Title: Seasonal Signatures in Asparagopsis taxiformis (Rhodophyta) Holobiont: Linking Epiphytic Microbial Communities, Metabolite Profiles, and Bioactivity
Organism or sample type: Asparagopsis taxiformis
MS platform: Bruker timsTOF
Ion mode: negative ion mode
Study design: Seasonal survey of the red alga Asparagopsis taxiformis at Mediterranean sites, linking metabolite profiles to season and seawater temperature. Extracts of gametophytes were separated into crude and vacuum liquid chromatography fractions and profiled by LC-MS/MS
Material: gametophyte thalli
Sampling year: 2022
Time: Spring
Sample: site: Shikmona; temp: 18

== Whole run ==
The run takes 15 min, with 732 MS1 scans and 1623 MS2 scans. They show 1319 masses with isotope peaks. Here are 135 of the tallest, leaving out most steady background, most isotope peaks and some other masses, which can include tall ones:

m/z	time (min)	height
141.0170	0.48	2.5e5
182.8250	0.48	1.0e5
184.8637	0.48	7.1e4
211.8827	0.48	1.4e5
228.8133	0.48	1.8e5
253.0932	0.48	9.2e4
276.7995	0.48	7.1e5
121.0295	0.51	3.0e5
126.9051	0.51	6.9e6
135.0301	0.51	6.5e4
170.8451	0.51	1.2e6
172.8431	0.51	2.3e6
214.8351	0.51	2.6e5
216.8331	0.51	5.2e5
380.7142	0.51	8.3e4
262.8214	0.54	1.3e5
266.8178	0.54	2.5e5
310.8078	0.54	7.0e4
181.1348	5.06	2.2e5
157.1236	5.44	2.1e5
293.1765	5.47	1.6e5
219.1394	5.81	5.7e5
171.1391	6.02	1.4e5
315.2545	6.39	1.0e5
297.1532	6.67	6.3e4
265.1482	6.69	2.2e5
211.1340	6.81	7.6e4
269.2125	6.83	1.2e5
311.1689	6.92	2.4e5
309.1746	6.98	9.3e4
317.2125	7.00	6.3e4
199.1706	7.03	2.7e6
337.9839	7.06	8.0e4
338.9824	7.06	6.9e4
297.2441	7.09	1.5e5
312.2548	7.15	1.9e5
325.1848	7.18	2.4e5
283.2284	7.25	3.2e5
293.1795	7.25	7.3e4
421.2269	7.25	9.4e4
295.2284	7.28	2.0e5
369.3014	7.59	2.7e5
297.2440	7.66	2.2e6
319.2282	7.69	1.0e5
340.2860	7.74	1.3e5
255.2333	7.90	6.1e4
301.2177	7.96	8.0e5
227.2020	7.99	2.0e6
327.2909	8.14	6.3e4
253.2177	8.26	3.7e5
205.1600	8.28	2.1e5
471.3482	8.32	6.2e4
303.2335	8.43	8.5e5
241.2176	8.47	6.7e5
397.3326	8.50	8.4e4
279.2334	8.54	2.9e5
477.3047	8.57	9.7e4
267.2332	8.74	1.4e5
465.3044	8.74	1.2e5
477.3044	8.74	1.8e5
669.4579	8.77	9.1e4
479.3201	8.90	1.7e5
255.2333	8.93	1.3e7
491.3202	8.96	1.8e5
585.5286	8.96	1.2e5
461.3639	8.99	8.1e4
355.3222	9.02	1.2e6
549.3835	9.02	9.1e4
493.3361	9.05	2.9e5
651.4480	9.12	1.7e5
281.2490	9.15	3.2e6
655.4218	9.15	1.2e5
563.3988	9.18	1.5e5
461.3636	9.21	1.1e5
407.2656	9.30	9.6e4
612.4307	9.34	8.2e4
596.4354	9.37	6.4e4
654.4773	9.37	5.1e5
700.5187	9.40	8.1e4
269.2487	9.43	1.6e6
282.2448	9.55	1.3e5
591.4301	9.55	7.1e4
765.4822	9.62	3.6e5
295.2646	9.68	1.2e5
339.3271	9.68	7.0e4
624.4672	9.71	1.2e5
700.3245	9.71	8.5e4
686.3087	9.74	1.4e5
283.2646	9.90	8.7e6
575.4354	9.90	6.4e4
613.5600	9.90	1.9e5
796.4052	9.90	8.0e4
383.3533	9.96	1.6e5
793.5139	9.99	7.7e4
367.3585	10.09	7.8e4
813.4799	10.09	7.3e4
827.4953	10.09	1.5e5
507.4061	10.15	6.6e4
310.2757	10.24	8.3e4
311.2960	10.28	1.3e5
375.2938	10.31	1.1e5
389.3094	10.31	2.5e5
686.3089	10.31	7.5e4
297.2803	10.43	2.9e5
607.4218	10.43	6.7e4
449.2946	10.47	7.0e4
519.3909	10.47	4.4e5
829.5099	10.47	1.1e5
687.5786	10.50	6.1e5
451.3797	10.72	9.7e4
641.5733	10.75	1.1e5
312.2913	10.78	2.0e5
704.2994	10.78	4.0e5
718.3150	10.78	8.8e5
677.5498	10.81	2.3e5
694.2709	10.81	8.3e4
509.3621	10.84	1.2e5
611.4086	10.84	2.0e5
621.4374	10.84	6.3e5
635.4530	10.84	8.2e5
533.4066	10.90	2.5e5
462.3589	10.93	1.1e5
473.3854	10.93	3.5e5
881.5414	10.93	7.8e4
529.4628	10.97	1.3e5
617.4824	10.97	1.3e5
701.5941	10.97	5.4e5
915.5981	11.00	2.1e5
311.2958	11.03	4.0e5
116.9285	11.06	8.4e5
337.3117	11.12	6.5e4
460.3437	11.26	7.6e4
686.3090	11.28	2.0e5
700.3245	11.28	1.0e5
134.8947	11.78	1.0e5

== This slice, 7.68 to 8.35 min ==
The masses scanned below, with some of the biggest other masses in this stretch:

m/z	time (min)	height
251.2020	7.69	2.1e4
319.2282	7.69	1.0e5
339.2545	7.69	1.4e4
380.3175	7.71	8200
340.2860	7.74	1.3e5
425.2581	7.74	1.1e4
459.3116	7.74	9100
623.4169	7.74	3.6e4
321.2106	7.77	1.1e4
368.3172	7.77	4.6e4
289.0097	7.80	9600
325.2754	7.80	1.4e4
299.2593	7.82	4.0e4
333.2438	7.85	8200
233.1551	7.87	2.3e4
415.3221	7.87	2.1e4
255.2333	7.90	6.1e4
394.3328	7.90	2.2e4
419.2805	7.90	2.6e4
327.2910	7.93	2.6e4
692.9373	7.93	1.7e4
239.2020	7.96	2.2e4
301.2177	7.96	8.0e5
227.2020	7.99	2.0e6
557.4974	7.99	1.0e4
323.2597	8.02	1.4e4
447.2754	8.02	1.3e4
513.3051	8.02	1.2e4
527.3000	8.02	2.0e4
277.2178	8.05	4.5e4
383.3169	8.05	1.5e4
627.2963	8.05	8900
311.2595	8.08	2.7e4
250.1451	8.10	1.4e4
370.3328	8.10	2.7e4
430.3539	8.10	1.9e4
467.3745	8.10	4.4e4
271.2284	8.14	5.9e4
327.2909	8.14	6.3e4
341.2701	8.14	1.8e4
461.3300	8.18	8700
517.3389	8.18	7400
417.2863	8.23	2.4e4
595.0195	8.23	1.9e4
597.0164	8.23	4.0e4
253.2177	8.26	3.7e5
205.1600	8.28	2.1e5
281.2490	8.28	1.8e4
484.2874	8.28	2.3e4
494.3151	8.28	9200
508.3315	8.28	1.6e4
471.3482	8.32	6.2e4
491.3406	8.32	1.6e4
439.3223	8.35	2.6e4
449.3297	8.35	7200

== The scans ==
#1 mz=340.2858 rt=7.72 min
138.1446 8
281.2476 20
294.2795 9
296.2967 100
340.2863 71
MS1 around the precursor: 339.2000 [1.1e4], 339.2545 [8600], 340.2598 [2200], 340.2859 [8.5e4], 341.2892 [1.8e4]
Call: Composition C20H38NO3-; not identified further. (p = 1.00)

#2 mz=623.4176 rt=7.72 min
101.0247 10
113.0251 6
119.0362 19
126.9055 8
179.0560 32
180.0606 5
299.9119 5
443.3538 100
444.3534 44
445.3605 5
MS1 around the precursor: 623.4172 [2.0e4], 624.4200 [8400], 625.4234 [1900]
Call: Losses from the precursor: C6H12O6 to 443.3538. No formula scored well. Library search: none.

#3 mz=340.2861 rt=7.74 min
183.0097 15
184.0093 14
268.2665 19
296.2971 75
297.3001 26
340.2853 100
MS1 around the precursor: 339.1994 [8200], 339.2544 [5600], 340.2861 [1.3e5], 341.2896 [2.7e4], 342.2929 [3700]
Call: Composition C20H38NO3-; not identified further. (p = 1.00)

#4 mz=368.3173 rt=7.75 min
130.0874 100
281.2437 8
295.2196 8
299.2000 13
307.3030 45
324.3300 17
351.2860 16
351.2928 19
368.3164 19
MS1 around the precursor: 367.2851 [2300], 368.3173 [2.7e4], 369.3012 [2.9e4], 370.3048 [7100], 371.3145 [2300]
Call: Composition C22H42NO3-; not identified further. A better scan would help confirm this.

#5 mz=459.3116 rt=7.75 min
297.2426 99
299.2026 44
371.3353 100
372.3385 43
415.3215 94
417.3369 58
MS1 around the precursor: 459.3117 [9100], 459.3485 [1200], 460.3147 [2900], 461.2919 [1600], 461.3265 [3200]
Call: Losses from the precursor: CO2 to 415.3215. Composition C28H43O5-; not identified further. A better scan would help confirm this. (p = 0.97)

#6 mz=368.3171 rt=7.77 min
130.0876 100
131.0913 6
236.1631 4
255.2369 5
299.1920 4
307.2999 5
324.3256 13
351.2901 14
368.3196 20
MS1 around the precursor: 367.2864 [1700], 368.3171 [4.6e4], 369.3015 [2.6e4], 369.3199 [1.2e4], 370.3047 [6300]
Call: Likely formula C22H43NO3 ([M-H]-, ion C22H42NO3-). (p = 0.98) Class: Carboxylic acids and derivatives.

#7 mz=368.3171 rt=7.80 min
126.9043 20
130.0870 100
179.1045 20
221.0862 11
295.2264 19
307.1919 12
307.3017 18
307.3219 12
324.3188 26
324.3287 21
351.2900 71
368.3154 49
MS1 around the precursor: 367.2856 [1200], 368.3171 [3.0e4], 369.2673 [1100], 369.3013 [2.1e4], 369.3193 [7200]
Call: Composition C22H42NO3-; not identified further. (p = 0.95).
Possible structures for C22H43NO3 [M-H]- (probability): 0.23 Leu-C16:0, CCCCCCCCCCCCCCCC(=O)NC(CC(C)C)C(=O)O | 0.20 N-Palmitoyl isoleucine, CCCCCCCCCCCCCCCC(=O)NC(C(=O)O)C(C)CC | 0.07 6-(hexadecanoylamino)hexanoic acid, CCCCCCCCCCCCCCCC(=O)NCCCCCC(=O)O | 0.50 not listed

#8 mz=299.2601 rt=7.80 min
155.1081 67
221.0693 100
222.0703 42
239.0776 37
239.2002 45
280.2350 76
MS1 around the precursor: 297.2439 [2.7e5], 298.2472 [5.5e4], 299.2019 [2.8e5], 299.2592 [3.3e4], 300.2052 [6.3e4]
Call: Best ion formula, uncertain: C18H35O3-. The spectrum may be mixed.

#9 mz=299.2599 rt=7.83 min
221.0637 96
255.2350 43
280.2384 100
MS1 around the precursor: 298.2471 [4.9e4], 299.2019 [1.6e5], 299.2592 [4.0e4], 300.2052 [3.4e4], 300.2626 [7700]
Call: Composition C18H35O3-; not identified further. A better scan would help confirm this. The spectrum may be mixed.

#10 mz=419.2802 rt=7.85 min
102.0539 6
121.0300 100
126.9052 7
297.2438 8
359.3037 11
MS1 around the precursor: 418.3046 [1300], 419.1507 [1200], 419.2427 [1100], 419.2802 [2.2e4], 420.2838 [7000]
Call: Composition C25H39O5-; not identified further. (p = 0.96).
Possible structures for C25H40O5 [M-H]- (probability): 0.09 10-benzoyloxy-9-hydroxyoctadecanoic acid, CCCCCCCCC(OC(=O)c1ccccc1)C(O)CCCCCCCC(=O)O | 0.07 13-benzoyloxy-12-hydroxyoctadecanoic acid, CCCCCC(OC(=O)c1ccccc1)C(O)CCCCCCCCCCC(=O)O | 0.04 9-benzoyloxy-10-hydroxyoctadecanoic acid, CCCCCCCCC(O)C(CCCCCCCC(=O)O)OC(=O)c1ccccc1 | 0.80 not listed

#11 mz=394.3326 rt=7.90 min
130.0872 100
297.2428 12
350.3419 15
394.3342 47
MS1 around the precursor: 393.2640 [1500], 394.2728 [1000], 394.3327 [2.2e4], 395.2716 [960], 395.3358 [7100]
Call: Losses from the precursor: CO2 to 350.3419. A weak lead: FA 18:1 amide of leucine, C24H45NO3, [M-H]-. (p = 0.62)

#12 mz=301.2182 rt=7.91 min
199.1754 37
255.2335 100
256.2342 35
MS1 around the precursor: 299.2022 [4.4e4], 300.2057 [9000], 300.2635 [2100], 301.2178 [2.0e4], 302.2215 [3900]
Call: Best ion formula, uncertain: C20H29O2-. A better scan would help confirm this.

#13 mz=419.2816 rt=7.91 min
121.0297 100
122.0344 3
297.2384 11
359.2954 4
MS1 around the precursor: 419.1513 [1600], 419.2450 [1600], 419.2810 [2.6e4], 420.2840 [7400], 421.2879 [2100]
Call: Best ion formula, uncertain: C25H39O5-. (p = 0.86).
Possible structures for C25H40O5 [M-H]- (probability): 0.07 10-benzoyloxy-9-hydroxyoctadecanoic acid, CCCCCCCCC(OC(=O)c1ccccc1)C(O)CCCCCCCC(=O)O | 0.06 13-benzoyloxy-12-hydroxyoctadecanoic acid, CCCCCC(OC(=O)c1ccccc1)C(O)CCCCCCCCCCC(=O)O | 0.87 not listed

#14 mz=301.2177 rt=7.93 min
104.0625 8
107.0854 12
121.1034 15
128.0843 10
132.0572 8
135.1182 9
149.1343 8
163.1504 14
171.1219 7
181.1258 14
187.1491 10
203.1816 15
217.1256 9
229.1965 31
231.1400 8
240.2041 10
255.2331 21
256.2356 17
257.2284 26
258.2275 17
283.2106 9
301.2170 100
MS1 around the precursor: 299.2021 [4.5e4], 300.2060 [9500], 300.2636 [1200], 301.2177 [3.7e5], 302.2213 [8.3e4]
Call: Losses from the precursor: CO2 to 257.2284. Likely formula C20H30O2 ([M-H]-, ion C20H29O2-).

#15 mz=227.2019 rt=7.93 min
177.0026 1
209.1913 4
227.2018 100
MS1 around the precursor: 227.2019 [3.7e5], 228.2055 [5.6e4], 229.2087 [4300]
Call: Losses from the precursor: H2O to 209.1913. Likely formula C14H28O2 ([M-H]-, ion C14H27O2-). A better scan would help confirm this. (p = 0.74)

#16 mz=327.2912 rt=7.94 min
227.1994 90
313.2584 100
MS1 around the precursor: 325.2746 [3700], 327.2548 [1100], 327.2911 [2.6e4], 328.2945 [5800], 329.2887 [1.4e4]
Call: Best ion formula, uncertain: C20H39O3-. Much of the strong signal is not assigned to this ion.

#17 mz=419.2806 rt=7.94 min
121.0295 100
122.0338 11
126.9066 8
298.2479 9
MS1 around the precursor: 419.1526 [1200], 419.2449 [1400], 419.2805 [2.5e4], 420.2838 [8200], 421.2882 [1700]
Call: Composition C25H39O5-; not identified further. (p = 0.94).
Possible structures for C25H40O5 [M-H]- (probability): 0.14 13-benzoyloxy-12-hydroxyoctadecanoic acid, CCCCCC(OC(=O)c1ccccc1)C(O)CCCCCCCCCCC(=O)O | 0.09 10-benzoyloxy-9-hydroxyoctadecanoic acid, CCCCCCCCC(OC(=O)c1ccccc1)C(O)CCCCCCCC(=O)O | 0.05 9-benzoyloxy-10-hydroxyoctadecanoic acid, CCCCCCCCC(O)C(CCCCCCCC(=O)O)OC(=O)c1ccccc1 | 0.72 not listed

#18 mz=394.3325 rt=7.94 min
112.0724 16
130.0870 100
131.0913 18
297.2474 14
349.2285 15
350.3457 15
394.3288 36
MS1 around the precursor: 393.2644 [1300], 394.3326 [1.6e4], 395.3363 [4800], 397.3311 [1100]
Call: A weak lead: FA 18:1 amide of leucine, C24H45NO3, [M-H]-. A better scan would help confirm this. (p = 0.57)

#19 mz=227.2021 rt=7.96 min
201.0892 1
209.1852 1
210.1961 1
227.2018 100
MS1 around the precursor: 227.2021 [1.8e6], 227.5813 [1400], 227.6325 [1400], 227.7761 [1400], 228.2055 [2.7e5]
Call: Best ion formula, uncertain: C14H27O2-.

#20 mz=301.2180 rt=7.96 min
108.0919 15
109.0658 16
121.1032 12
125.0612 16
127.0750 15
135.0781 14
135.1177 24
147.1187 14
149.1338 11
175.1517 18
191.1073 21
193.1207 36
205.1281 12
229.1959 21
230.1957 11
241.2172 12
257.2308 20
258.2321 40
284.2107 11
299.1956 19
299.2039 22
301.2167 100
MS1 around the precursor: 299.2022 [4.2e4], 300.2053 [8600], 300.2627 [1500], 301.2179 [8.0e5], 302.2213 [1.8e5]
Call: Best ion formula, uncertain: C20H29O2-.

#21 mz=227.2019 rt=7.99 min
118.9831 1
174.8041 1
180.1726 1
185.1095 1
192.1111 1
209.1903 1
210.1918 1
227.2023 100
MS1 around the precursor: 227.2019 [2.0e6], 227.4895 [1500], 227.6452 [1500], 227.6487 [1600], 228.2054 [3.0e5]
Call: Losses from the precursor: H2O to 209.1903. Best ion formula, uncertain: C14H27O2-.

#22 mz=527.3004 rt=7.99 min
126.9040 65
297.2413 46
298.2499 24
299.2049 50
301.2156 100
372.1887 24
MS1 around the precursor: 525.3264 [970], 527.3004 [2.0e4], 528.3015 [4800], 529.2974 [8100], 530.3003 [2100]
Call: Best ion formula, uncertain: C25H48ClO9-. Another ion of the same compound would help confirm this.

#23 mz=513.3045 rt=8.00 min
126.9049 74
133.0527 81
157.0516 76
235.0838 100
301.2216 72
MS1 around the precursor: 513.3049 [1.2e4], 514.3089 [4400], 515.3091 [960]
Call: Best ion formula, uncertain: C25H46NaO9-. Another ion of the same compound would help confirm this.

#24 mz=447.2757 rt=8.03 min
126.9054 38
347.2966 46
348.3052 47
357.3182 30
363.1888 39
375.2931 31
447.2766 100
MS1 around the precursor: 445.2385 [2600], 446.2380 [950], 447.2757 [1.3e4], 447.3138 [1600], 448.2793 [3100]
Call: Best ion formula, uncertain: C26H39O6-.

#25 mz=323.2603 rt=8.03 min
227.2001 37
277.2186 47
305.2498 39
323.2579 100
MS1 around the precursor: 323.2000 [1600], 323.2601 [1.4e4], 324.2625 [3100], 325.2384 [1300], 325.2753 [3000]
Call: Losses from the precursor: H2O to 305.2498, C2H6O to 277.2186. Best ion formula, uncertain: C20H35O3-. (p = 0.57)

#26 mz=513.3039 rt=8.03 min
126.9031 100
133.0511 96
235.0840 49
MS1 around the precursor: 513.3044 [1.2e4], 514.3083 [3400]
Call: Best ion formula, uncertain: C25H46NaO9-. Another ion of the same compound would help confirm this.

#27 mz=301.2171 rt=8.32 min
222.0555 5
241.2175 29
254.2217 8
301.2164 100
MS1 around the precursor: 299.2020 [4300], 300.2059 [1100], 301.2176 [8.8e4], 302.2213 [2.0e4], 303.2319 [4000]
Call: Best ion formula, uncertain: C20H29O2-.

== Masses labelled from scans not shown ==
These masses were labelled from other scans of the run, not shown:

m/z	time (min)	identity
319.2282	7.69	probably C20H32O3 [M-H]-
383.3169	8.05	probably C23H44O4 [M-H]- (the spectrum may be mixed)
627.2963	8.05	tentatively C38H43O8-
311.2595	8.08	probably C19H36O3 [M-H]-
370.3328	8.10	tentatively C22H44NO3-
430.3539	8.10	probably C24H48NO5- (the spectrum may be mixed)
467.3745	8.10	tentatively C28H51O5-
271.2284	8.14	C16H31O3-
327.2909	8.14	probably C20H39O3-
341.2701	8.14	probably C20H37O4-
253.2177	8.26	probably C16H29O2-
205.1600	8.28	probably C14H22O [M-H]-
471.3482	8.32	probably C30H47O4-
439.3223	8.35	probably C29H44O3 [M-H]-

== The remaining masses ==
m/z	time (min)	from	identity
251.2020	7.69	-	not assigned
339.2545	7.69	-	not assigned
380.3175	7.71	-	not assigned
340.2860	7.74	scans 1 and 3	C20H38NO3-
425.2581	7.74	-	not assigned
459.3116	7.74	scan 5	probably C28H43O5-
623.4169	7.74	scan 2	not assigned
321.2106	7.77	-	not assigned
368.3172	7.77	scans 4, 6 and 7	probably C22H43NO3 [M-H]-
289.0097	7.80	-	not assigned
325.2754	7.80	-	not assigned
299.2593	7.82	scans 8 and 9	tentatively C18H35O3- (the spectrum may be mixed)
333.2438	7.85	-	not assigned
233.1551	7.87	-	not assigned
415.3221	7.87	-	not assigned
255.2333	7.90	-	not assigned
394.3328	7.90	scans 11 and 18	tentatively FA 18:1 amide of leucine, C24H45NO3 [M-H]-
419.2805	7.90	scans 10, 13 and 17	C25H39O5-
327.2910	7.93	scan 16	tentatively C20H39O3- (the spectrum may be mixed)
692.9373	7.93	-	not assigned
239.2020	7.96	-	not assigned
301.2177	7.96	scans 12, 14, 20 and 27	probably C20H30O2 [M-H]-
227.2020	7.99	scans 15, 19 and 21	probably C14H28O2 [M-H]-
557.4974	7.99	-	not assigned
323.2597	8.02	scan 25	tentatively C20H35O3-
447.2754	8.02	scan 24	tentatively C26H39O6-
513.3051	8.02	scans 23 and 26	tentatively C25H46NaO9-
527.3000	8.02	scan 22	tentatively C25H48ClO9-
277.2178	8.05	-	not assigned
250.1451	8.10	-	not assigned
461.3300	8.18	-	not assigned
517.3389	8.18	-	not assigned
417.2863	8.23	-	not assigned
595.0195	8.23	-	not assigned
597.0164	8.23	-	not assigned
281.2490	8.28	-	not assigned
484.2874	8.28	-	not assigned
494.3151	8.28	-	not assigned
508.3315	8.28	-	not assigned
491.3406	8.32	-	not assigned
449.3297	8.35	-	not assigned